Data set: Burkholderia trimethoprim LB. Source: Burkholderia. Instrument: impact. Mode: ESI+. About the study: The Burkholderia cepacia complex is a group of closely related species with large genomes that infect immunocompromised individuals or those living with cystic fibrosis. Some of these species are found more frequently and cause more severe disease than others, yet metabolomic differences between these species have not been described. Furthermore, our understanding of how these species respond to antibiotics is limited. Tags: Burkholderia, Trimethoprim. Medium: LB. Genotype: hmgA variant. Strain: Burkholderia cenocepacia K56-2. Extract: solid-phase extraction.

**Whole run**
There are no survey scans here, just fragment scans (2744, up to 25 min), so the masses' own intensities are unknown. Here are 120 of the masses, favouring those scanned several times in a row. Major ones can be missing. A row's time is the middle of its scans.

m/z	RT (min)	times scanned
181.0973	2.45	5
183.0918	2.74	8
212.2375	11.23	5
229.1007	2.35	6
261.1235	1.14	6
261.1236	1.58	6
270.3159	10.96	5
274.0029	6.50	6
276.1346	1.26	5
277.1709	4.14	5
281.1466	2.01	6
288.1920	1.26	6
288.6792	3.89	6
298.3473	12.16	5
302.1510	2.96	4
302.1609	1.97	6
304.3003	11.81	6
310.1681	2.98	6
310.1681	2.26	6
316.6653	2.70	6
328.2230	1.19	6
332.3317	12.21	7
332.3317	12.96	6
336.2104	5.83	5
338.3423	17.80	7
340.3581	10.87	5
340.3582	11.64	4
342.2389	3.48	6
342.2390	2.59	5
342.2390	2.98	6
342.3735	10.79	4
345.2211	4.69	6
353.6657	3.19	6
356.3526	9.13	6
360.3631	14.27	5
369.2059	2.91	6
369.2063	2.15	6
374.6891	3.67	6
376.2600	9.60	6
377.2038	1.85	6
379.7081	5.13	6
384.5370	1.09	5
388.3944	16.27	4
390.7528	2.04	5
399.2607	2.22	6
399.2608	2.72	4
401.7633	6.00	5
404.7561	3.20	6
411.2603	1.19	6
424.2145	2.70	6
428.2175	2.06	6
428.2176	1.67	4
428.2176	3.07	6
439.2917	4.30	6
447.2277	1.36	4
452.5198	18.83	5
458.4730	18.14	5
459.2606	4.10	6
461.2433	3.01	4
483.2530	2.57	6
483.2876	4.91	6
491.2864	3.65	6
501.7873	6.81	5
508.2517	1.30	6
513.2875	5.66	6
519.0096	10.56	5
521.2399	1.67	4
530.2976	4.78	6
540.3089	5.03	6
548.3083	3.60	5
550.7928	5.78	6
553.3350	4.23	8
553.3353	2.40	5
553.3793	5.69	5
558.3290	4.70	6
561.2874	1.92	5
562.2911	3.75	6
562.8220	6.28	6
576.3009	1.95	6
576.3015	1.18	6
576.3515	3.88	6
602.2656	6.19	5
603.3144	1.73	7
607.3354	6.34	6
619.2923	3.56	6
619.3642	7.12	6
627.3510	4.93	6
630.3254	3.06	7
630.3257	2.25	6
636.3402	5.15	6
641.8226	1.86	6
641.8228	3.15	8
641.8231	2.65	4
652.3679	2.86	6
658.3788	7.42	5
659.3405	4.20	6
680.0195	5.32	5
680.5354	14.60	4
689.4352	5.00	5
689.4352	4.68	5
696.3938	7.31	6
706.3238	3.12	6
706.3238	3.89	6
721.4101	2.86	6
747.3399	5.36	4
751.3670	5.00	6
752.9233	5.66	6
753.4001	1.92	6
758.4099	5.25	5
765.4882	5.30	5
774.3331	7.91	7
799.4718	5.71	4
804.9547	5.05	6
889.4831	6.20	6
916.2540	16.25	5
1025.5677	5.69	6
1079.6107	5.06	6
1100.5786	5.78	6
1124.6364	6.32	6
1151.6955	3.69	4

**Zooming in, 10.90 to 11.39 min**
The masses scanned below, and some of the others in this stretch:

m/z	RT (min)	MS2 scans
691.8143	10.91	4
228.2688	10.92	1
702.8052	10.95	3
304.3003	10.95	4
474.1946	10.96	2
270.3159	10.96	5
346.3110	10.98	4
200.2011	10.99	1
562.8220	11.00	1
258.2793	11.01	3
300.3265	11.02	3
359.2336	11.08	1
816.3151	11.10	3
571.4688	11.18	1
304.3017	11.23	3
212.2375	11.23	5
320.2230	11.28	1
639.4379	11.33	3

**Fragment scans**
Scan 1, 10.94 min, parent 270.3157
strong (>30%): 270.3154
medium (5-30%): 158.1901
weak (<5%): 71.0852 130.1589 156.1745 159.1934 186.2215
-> Composition C18H40N+; not identified further. Likely class: Organonitrogen compounds.

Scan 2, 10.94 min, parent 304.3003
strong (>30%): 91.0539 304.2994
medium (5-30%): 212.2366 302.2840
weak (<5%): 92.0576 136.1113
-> Composition C21H38N+; not identified further.

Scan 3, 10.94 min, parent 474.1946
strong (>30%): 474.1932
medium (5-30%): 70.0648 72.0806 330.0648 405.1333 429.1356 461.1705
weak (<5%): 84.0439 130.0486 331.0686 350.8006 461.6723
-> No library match. Formula: undetermined. Mass differences fit C2H7N to 429.1356. Low-mass fragments fit 84.0439 C4H6NO+, 72.0806 C4H10N+, 70.0648 C4H8N+. Possible markers: 84.0439 (glutamate or glutamine fragment), 70.0648 (proline immonium).

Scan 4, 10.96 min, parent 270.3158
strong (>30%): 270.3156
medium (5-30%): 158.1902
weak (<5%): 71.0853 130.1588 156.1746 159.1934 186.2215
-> Composition C18H40N+; not identified further. Likely class: Organonitrogen compounds.

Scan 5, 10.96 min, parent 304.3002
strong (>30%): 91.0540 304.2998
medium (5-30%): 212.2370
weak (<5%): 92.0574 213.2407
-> Composition C21H38N+; not identified further.

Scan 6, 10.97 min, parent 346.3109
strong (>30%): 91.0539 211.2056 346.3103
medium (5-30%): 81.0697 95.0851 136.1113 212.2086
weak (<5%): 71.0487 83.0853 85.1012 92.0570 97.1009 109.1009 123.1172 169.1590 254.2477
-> Ion C23H40NO+, likely [M]+ of C23H40NO; structure open.
Chance of each structure for C23H40NO [M]+:
  CCCCCCCCCCC(=O)CCC[N+](C)(C)Cc1ccccc1 (in silico) 0.17
  other 0.83

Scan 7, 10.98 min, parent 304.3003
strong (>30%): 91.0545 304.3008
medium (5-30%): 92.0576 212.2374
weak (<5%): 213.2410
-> [M]+ of C21H38N: Benzododecinium, CCCCCCCCCCCC[N+](C)(C)Cc1ccccc1, or an isomer much like it. Likely class: Benzene and substituted derivatives.

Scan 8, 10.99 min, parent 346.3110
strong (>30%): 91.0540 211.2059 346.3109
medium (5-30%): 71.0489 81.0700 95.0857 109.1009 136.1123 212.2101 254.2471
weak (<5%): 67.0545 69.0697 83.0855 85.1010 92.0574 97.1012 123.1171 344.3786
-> Ion C23H40NO+, likely [M]+ of C23H40NO; structure open.
Chance of each structure for C23H40NO [M]+:
  CCCCCCCCCC(=O)CCCC[N+](C)(C)Cc1ccccc1 (in silico) 0.19
  other 0.81

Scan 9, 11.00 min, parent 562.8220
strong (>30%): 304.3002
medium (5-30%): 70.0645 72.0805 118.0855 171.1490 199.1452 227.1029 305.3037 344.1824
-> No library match. Formula: undetermined. Low-mass fragments fit 171.1490 C9H19N2O+, 72.0805 C4H10N+.

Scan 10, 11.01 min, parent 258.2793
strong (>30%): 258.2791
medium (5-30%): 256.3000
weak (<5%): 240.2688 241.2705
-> Ion C16H36NO+, likely [M+H]+ of C16H35NO; structure open.

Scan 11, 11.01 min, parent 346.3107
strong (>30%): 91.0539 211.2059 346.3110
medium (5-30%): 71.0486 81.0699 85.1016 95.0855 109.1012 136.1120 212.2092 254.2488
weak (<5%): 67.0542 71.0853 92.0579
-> Ion C23H40NO+, likely [M]+ of C23H40NO; structure open.
Chance of each structure for C23H40NO [M]+:
  CCCCCCCCCC(=O)CCCC[N+](C)(C)Cc1ccccc1 (in silico) 0.19
  other 0.81

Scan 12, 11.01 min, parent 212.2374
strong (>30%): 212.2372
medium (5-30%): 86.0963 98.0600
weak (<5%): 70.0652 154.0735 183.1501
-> Composition C14H30N+; not identified further.

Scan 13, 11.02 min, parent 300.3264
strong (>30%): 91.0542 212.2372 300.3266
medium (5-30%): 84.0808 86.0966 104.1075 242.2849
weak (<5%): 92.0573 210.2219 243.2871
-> Ion C19H42NO+, likely [M]+ of C19H42NO; structure open.

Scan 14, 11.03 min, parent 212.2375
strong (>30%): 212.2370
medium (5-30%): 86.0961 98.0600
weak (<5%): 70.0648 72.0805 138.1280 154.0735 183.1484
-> Composition C14H30N+; not identified further.

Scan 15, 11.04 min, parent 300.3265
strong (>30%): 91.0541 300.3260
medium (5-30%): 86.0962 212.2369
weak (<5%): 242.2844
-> Composition C19H42NO+; not identified further.

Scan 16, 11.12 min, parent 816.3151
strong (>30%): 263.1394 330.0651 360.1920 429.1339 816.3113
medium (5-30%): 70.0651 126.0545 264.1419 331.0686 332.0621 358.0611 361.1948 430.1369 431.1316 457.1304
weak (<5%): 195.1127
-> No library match. Formula: undetermined. Low-mass fragments fit 126.0545 C6H8NO2+, 70.0651 C4H8N+.

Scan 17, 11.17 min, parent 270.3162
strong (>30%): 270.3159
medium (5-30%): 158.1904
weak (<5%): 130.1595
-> Composition C18H40N+; not identified further. Likely class: Organonitrogen compounds. A better scan would help confirm this.

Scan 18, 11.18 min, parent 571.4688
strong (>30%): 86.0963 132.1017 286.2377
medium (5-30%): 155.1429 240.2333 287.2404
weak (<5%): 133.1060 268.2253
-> Composition C32H63N2O6+; not identified further. Likely class: Carboxylic acids and derivatives.

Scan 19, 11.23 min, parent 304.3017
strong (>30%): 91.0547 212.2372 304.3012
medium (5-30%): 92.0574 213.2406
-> [M]+ of C21H38N: Benzododecinium, CCCCCCCCCCCC[N+](C)(C)Cc1ccccc1, or an isomer much like it. Likely class: Benzene and substituted derivatives.

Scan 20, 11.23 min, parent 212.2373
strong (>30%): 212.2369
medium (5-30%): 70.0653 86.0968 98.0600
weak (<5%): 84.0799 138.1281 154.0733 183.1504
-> Composition C14H30N+; not identified further.

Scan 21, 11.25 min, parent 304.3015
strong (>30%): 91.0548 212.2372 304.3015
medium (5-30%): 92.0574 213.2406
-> [M]+ of C21H38N: Benzododecinium, CCCCCCCCCCCC[N+](C)(C)Cc1ccccc1, or an isomer much like it.

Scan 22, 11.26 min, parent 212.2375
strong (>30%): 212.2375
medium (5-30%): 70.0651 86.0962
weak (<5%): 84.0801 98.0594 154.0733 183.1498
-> Composition C14H30N+; not identified further.

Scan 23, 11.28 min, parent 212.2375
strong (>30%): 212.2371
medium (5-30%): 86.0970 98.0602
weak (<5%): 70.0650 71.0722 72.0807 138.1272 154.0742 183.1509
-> Composition C14H30N+; not identified further.

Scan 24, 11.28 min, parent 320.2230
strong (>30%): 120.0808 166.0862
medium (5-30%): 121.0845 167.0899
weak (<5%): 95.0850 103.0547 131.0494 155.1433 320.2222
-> Level 2: Phe-C10:0 | C19H29NO3 | [M+H]+ | OC(=O)C(Cc1ccccc1)NC(=O)CCCCCCCCC

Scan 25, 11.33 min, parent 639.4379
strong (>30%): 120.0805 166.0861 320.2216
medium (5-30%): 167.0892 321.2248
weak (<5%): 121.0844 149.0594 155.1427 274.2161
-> Appears at about the same time as scan 24, and together they fit one molecule, C19H29NO3, as [M+H]+ there and [2M+H]+ here. The ion is then C38H59N2O6+.

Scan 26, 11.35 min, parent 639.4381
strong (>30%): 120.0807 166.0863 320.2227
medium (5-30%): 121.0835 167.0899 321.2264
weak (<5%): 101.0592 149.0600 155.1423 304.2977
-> Comes out with scan 24, and the two masses fit one molecule, C19H29NO3, as [M+H]+ there and [2M+H]+ here. That would make the ion C38H59N2O6+.

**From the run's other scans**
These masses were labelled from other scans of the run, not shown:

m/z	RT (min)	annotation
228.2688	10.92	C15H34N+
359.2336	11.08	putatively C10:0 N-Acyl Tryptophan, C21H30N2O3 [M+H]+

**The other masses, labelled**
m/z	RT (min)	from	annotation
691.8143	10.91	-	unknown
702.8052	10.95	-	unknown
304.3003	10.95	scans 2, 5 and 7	Benzododecinium or an isomer, C21H38N [M]+, usually a lab contaminant
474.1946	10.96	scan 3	unknown
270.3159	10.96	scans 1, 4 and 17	C18H40N+
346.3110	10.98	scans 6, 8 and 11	probably C23H40NO [M]+
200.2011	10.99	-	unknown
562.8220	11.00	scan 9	unknown
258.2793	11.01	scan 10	probably C16H35NO [M+H]+
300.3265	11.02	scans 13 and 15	probably C19H42NO [M]+
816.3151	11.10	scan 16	unknown
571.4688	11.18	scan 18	C32H63N2O6+
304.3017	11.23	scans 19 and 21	Benzododecinium or an isomer, C21H38N [M]+, usually a lab contaminant
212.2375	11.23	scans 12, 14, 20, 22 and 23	probably C14H30N+
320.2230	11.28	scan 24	putatively Phe-C10:0, C19H29NO3 [M+H]+
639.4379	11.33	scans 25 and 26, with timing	probably [2M+H]+ of the molecule that gives 320.2230 (putatively Phe-C10:0)

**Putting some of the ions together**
- At 11.28 min, 2 masses probably come from one molecule, putatively Phe-C10:0 (C19H29NO3): 320.2230 [M+H]+ and 639.4379 [2M+H]+.